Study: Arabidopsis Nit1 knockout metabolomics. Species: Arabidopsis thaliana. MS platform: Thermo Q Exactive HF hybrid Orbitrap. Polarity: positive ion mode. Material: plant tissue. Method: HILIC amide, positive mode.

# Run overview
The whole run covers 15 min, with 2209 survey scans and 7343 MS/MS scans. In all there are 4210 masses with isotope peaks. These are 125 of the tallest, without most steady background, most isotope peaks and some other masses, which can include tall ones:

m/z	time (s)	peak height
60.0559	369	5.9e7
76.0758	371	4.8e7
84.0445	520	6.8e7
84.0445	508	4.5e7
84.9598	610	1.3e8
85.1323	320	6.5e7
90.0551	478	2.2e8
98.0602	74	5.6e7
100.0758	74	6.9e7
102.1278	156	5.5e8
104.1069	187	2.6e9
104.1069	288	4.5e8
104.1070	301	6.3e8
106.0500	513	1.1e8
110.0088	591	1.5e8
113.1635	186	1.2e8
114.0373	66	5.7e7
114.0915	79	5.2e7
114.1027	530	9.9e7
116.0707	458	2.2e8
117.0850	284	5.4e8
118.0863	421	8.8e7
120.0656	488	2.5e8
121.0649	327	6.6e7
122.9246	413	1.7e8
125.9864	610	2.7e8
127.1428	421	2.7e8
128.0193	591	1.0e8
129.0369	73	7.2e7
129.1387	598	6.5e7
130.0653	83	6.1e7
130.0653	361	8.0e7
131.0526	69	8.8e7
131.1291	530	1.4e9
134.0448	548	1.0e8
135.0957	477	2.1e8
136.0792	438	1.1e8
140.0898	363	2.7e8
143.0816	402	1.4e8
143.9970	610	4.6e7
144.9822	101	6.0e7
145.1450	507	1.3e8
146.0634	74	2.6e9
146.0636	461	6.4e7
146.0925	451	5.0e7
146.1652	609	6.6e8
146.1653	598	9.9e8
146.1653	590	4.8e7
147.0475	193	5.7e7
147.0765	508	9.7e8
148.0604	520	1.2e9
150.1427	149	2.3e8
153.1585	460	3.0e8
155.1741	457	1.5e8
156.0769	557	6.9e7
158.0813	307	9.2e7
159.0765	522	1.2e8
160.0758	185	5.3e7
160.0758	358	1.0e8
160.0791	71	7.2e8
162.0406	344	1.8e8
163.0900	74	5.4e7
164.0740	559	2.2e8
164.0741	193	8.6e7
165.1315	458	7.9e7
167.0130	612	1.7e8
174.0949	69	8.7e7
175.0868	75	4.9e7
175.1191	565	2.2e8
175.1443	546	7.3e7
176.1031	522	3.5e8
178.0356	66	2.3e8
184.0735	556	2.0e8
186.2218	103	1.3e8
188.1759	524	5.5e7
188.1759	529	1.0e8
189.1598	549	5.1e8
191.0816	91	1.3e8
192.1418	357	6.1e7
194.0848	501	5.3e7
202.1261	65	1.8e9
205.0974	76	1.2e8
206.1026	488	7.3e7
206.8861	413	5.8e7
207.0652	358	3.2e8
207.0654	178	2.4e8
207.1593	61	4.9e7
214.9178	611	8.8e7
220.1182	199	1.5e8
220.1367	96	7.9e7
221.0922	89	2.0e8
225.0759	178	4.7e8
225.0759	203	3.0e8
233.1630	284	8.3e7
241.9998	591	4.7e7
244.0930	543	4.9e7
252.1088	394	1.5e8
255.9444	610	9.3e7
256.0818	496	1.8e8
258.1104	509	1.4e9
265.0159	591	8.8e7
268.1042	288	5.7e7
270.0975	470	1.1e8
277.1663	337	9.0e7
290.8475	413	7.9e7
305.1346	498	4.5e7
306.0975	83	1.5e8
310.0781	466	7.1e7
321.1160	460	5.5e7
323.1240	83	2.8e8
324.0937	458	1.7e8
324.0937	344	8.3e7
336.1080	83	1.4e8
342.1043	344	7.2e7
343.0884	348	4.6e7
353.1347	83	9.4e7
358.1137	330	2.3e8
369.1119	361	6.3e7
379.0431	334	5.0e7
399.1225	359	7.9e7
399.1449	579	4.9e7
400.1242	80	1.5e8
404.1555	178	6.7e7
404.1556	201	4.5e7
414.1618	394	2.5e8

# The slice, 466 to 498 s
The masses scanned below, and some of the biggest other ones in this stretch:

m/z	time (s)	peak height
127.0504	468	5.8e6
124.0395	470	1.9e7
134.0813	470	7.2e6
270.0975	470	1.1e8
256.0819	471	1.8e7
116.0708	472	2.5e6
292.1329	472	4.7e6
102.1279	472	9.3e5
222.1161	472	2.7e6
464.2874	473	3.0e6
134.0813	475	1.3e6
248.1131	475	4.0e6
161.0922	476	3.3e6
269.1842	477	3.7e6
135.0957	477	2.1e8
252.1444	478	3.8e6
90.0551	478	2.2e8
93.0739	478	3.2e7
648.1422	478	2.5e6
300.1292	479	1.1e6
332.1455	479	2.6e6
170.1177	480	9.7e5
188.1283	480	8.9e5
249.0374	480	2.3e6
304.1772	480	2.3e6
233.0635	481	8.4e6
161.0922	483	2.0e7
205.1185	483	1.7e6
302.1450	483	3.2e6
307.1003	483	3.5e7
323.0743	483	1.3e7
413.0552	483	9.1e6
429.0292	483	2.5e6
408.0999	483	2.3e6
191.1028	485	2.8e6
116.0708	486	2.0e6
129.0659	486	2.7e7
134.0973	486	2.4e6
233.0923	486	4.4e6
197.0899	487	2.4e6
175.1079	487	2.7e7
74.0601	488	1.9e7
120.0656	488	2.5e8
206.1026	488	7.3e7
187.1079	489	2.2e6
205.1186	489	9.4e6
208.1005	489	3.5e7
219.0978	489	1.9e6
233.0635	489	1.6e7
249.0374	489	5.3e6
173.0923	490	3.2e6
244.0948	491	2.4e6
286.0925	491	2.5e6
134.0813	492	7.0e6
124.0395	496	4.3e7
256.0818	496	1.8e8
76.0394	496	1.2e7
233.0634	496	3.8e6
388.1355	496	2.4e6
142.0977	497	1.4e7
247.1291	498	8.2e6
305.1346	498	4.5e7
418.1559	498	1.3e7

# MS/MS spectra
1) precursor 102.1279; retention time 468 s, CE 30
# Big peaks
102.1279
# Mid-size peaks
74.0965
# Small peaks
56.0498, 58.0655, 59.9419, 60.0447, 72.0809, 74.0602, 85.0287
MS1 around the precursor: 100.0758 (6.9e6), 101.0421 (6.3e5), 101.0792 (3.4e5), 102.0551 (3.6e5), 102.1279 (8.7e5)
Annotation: Mass differences fit C2H4 to 74.0965. Assigned ions: 74.0965 C4H12N+, 72.0809 C4H10N+, 58.0655 C3H8N+. Ion C6H16N+, likely [M+H]+ of C6H15N; structure open. Likely class: Organonitrogen compounds.
Structure candidates for C6H15N [M+H]+, most likely first: 0.42 Triethylamine, CCN(CC)CC | 0.58 something else

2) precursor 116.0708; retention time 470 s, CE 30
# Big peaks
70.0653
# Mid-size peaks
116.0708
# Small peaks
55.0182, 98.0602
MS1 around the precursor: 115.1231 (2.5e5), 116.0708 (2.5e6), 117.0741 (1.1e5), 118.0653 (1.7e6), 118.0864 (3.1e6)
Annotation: The ion is C5H10NO2+. Possibly formed in the source.

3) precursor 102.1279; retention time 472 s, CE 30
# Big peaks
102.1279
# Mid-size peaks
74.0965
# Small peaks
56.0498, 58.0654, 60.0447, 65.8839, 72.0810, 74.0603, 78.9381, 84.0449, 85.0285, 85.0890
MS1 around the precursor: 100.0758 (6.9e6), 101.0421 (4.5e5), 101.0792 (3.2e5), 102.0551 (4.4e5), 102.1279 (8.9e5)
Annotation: The ion is C6H16N+. Likely class: Organonitrogen compounds. Possibly formed in the source.

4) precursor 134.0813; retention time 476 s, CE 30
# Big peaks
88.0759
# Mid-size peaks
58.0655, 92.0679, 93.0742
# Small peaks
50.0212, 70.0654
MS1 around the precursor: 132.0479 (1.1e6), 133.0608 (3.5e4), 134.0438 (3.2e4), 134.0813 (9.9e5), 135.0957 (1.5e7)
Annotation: Ion C5H12NO3+, likely [M+H]+ of C5H11NO3; structure open. Likely class: Carboxylic acids and derivatives.
Structure candidates for C5H11NO3 [M+H]+, most likely first: 0.28 2-Amino-4-hydroxy-3-methylbutanoic acid, CC(CO)C(N)C(=O)O | 0.72 something else

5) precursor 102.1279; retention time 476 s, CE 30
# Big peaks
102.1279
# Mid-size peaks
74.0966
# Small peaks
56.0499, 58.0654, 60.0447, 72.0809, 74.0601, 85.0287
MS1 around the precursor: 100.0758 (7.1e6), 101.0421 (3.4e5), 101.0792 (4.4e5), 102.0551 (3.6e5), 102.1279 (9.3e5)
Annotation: The ion is C6H16N+. Possibly formed in the source.

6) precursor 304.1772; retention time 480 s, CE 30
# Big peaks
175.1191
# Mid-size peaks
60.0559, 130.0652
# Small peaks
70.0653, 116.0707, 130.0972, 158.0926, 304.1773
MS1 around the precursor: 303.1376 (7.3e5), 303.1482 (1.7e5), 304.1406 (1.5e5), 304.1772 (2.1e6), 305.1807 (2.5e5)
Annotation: Tentatively NC(N)=NCCCC(NCc1c[nH]c2ccccc12)C(=O)O (C15H21N5O2, [M+H]+).
Structure candidates for C15H21N5O2 [M+H]+, most likely first: 0.57 NC(N)=NCCCC(NCc1c[nH]c2ccccc12)C(=O)O | 0.43 something else

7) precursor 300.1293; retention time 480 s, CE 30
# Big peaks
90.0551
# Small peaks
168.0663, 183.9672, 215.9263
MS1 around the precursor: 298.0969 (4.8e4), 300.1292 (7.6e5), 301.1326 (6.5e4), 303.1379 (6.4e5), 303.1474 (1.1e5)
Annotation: By mass alone: 90.0551 C3H8NO2+. Candidate ion formulas, none certain: C10H22NO9+, score 0.66.

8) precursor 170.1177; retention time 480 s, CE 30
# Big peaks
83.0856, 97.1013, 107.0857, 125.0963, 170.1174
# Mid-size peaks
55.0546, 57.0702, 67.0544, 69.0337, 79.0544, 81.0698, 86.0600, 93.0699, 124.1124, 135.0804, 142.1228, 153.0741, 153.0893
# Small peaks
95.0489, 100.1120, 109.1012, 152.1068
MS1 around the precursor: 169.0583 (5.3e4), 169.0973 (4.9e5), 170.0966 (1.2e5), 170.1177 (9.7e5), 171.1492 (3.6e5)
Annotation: Assigned ions: 125.0963 C8H13O+, 97.1013 C7H13+. The ion is C9H16NO2+.

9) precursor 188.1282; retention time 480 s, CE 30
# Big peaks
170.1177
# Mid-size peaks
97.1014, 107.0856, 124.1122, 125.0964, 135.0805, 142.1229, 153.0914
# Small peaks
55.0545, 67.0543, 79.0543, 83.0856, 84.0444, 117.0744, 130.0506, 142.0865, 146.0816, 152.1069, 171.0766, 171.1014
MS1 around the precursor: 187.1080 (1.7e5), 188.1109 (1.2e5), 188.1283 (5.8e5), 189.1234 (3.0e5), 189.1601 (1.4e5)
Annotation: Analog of Azelaic acid (O=C(O)CCCCCCCC(=O)O); mass difference -0.9840, +HN -O. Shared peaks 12, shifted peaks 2. That gives C9H17NO3 ([M+H]+). The scaffold is a hypothesis.

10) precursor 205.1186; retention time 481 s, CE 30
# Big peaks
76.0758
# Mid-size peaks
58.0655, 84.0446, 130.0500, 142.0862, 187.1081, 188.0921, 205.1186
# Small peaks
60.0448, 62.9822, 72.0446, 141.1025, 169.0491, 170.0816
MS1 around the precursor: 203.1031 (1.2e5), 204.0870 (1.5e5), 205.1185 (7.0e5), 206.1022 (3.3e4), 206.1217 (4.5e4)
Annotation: Fragment formulas: 188.0921 C8H14NO4+, 76.0758 C3H10NO+. Ion C8H17N2O4+, likely [M+H]+ of C8H16N2O4; structure open. Likely class: Carboxylic acids and derivatives.

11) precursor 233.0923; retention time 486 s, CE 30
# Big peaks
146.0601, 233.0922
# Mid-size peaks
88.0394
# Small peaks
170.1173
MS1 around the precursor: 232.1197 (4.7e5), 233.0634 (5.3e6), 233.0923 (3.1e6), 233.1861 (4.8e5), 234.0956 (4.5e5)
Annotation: The ion is C12H13N2O3+.
Structure candidates for C12H12N2O3 [M+H]+, most likely first: 0.18 2-amino-3-(4-oxoquinolin-1-yl)propanoic acid, NC(Cn1ccc(=O)c2ccccc21)C(=O)O | 0.03 2-amino-3-quinolin-2-yloxypropanoic acid, NC(COc1ccc2ccccc2n1)C(=O)O | 0.79 something else

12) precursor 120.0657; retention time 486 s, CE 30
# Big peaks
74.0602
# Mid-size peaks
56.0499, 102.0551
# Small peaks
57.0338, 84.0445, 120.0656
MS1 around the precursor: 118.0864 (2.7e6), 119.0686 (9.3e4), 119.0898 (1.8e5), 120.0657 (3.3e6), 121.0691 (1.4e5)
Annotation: Fragments: 74.0602 C3H8NO+, 56.0499 C3H6N+. The ion is C4H10NO3+. Likely class: Carboxylic acids and derivatives.

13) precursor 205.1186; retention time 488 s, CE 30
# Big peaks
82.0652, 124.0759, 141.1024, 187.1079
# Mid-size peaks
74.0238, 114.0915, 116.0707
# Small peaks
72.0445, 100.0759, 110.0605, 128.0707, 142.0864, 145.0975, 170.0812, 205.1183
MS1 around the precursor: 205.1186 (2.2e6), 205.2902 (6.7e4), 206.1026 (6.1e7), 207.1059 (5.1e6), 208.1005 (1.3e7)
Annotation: Peaks explained: 187.1079 C8H15N2O3+, 141.1024 C7H13N2O+, 124.0759 C7H10NO+, 116.0707 C5H10NO2+, 82.0652 C5H8N+, 74.0238 C2H4NO2+. Ion C8H17N2O4+, likely [M+H]+ of C8H16N2O4; structure open. Likely class: Carboxylic acids and derivatives.
Structure candidates for C8H16N2O4 [M+H]+, most likely first: 0.16 CC(=O)NCCC(O)CC(N)C(=O)O (in silico) | 0.10 N6-Acetyl-5S-hydroxy-lysine, CC(=O)NCC(O)CCC(N)C(=O)O | 0.74 something else

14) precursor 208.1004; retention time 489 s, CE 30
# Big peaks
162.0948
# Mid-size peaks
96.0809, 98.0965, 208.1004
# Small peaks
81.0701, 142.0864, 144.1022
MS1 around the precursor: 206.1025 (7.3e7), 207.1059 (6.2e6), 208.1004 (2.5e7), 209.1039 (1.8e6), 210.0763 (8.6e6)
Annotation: Ion C8H18NO3S+, likely [M+H]+ of C8H17NO3S; structure open. Likely class: Carboxylic acids and derivatives.
Structure candidates for C8H17NO3S [M+H]+, most likely first: 0.09 CS(=O)CCCCCC(N)C(=O)O (in silico) | 0.04 N-hydroxytrihomomethionine, CSCCCCCC(NO)C(=O)O | 0.87 something else

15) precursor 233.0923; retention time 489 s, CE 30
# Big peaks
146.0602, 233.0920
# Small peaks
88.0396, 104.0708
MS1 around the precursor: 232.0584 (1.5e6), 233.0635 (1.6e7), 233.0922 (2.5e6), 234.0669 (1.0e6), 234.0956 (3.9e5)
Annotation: Assigned ions: 146.0602 C9H8NO+, 88.0396 C3H6NO2+. The ion is C12H13N2O3+.

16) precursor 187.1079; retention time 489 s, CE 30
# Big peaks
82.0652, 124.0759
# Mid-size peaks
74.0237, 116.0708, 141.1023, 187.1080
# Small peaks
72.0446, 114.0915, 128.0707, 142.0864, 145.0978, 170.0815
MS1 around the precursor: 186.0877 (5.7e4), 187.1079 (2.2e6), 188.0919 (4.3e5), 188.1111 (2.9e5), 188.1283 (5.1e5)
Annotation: Appears at about the same time as scan 13, and together they fit one molecule, C8H16N2O4, as [M+H]+ there and [M+H-H2O]+ here. So this ion is probably C8H15N2O3+.

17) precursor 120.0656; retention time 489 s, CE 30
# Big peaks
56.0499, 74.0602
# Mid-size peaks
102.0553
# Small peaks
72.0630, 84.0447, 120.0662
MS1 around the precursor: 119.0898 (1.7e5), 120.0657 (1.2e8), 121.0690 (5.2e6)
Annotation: Assigned ions: 102.0553 C4H8NO2+, 74.0602 C3H8NO+, 56.0499 C3H6N+. The ion is C4H10NO3+. Likely class: Carboxylic acids and derivatives.

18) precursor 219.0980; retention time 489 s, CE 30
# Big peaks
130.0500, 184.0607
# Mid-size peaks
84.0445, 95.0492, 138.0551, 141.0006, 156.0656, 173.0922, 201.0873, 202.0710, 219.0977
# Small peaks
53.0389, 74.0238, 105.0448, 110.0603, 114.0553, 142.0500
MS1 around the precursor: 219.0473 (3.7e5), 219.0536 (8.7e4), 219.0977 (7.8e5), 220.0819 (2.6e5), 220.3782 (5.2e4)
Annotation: Ion C8H15N2O5+, likely [M+H]+ of C8H14N2O5; structure open.

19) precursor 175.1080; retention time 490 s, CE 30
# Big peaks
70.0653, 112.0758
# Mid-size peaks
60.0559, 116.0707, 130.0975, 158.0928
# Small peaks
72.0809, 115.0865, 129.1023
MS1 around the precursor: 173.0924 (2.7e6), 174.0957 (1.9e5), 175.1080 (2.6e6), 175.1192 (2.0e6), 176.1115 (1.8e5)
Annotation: Ion C7H15N2O3+, likely [M+H]+ of C7H14N2O3; structure open. Likely class: Carboxylic acids and derivatives.

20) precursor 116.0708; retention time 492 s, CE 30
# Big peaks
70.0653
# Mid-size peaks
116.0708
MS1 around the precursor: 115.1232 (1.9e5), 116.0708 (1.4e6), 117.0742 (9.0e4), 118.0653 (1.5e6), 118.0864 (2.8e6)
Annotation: The ion is C5H10NO2+. Likely class: Carboxylic acids and derivatives. Possibly formed in the source.

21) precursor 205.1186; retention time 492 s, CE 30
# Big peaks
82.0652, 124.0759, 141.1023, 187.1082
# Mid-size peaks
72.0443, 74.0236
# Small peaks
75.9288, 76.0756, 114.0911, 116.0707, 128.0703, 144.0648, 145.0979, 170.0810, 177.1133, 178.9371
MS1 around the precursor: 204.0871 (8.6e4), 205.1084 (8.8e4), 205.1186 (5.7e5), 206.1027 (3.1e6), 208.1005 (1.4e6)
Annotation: Peaks explained: 187.1082 C8H15N2O3+, 141.1023 C7H13N2O+, 124.0759 C7H10NO+, 82.0652 C5H8N+, 74.0236 C2H4NO2+, 72.0443 C3H6NO+. Ion C8H17N2O4+, likely [M+H]+ of C8H16N2O4; structure open. Likely class: Carboxylic acids and derivatives.
Structure candidates for C8H16N2O4 [M+H]+, most likely first: 0.16 CC(=O)NCCC(O)CC(N)C(=O)O (in silico) | 0.10 N6-Acetyl-5S-hydroxy-lysine, CC(=O)NCC(O)CCC(N)C(=O)O | 0.74 something else

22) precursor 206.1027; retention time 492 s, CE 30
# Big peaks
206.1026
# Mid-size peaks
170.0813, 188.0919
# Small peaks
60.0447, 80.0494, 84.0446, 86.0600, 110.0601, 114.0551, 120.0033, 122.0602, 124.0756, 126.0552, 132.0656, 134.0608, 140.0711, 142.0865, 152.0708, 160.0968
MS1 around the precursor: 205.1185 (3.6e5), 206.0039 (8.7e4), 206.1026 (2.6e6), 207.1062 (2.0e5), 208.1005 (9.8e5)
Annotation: Ion C8H16NO5+, likely [M+H]+ of C8H15NO5; structure open.
Structure candidates for C8H15NO5 [M+H]+, most likely first: 0.27 Casuarine, OCC1C(O)C(O)C2C(O)C(O)CN12 | 0.06 uniflorine A, OC1CN2CC(O)C(O)C2C(O)C1O | 0.04 O=CC1C(O)C(O)C(O)CN1CCO | 0.63 something else

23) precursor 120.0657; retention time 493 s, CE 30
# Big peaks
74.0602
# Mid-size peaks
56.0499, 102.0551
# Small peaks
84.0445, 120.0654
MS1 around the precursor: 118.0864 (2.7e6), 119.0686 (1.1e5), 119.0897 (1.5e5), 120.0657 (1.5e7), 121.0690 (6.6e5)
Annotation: Ion C4H10NO3+, likely [M+H]+ of C4H9NO3; structure open.
Structure candidates for C4H9NO3 [M+H]+, most likely first: 0.14 threonine, CC(O)C(N)C(=O)O | 0.86 something else

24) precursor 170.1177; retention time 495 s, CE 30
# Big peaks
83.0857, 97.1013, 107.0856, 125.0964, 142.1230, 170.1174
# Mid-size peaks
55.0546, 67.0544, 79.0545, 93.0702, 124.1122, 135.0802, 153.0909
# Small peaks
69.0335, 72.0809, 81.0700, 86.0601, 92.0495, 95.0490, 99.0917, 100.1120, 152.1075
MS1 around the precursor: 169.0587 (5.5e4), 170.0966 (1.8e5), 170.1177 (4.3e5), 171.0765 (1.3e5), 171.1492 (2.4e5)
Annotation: The ion is C9H16NO2+.
Structure candidates for C9H17NO3 [M+H-H2O]+, most likely first: 0.10 9-amino-9-oxononanoic acid, NC(=O)CCCCCCCC(=O)O | 0.90 something else

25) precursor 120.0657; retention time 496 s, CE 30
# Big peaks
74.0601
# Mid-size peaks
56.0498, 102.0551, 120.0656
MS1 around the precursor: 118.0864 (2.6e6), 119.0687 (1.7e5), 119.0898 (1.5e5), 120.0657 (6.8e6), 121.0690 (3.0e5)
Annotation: Fragments: 102.0551 C4H8NO2+, 74.0601 C3H8NO+, 56.0498 C3H6N+. Ion C4H10NO3+, likely [M+H]+ of C4H9NO3; structure open. Likely class: Carboxylic acids and derivatives.
Structure candidates for C4H9NO3 [M+H]+, most likely first: 0.14 threonine, CC(O)C(N)C(=O)O | 0.86 something else

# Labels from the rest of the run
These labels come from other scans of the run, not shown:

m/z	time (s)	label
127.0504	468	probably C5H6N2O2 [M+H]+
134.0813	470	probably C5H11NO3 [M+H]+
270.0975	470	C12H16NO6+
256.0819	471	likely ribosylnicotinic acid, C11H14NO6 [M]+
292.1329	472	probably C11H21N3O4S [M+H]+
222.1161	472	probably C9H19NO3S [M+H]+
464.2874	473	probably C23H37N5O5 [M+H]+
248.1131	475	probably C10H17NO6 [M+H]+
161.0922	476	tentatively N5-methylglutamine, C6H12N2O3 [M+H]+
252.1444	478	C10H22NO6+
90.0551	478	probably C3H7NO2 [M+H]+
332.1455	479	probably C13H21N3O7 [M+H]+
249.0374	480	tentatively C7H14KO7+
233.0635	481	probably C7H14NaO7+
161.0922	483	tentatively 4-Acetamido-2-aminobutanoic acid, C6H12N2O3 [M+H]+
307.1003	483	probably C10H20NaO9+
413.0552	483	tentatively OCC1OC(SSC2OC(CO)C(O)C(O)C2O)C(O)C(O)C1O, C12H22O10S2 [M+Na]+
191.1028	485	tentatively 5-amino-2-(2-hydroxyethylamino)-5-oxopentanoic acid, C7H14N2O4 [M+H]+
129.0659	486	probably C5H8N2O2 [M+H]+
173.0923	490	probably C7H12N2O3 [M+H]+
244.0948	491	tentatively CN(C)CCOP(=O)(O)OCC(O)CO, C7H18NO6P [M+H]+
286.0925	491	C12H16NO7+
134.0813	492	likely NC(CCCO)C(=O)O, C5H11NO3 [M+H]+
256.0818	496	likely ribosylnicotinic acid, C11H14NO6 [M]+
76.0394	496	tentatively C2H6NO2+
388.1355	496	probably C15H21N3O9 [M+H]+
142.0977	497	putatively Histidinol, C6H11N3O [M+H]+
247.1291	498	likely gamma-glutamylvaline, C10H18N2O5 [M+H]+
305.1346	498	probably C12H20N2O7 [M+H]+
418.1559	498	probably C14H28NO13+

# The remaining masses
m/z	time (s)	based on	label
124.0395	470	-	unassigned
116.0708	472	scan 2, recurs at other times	C5H10NO2+ (perhaps background, or a peak's tail)
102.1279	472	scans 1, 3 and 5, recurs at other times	probably C6H15N [M+H]+ (perhaps background, or a peak's tail)
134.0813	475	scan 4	probably C5H11NO3 [M+H]+
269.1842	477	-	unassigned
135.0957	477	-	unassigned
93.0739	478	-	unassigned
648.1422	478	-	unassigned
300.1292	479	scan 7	unassigned
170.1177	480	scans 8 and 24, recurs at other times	C9H16NO2+ (perhaps background, or a peak's tail)
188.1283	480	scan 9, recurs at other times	probably C9H17NO3 [M+H]+ (perhaps background, or a peak's tail)
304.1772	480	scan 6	tentatively NC(N)=NCCCC(NCc1c[nH]c2ccccc12)C(=O)O, C15H21N5O2 [M+H]+
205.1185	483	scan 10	probably C8H16N2O4 [M+H]+
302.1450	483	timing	probably [M+NH4]+ of the molecule that gives 307.1003 (C10H20O9)
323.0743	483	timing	probably [M+K]+ of the molecule that gives 307.1003 (C10H20O9)
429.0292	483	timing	probably [M+K]+ of the molecule that gives 413.0552 (tentatively OCC1OC(SSC2OC(CO)C(O)C(O)C2O)C(O)C(O)C1O)
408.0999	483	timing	probably [M+NH4]+ of the molecule that gives 413.0552 (tentatively OCC1OC(SSC2OC(CO)C(O)C(O)C2O)C(O)C(O)C1O)
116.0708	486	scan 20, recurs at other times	C5H10NO2+ (perhaps background, or a peak's tail)
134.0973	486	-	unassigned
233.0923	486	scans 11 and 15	C12H13N2O3+
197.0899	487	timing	probably [M+Na]+ of the molecule that gives 175.1079 (C7H14N2O3)
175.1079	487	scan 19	probably C7H14N2O3 [M+H]+
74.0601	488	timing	probably an in-source fragment of the molecule that gives 120.0656 (C4H9NO3)
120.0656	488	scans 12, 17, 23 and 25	probably C4H9NO3 [M+H]+
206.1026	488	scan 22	probably C8H15NO5 [M+H]+
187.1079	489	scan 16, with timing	probably [M+H-H2O]+ of the molecule that gives 205.1186 (C8H16N2O4)
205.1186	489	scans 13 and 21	probably C8H16N2O4 [M+H]+
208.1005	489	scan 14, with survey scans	probably an isotope peak of 206.1026, and not the ion that its scan alone suggests
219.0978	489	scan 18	probably C8H14N2O5 [M+H]+
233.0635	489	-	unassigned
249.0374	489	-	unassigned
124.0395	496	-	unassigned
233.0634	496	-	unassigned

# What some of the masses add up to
- At 483 s, 3 masses probably come from one molecule, tentatively OCC1OC(SSC2OC(CO)C(O)C(O)C2O)C(O)C(O)C1O (C12H22O10S2): 413.0552 [M+Na]+, 408.0999 [M+NH4]+ and 429.0292 [M+K]+.
- At 483 s, 3 masses probably come from one molecule, C10H20O9: 307.1003 [M+Na]+, 302.1450 [M+NH4]+ and 323.0743 [M+K]+.
- At 487 s, 2 masses probably come from one molecule, C7H14N2O3: 175.1079 [M+H]+ and 197.0899 [M+Na]+.
- At 488 s, 2 masses probably come from one molecule, C4H9NO3: 120.0656 [M+H]+ and 74.0601 fragment.
- At 489 s, 2 masses probably come from one molecule, C8H16N2O4: 205.1186 [M+H]+ and 187.1079 [M+H-H2O]+.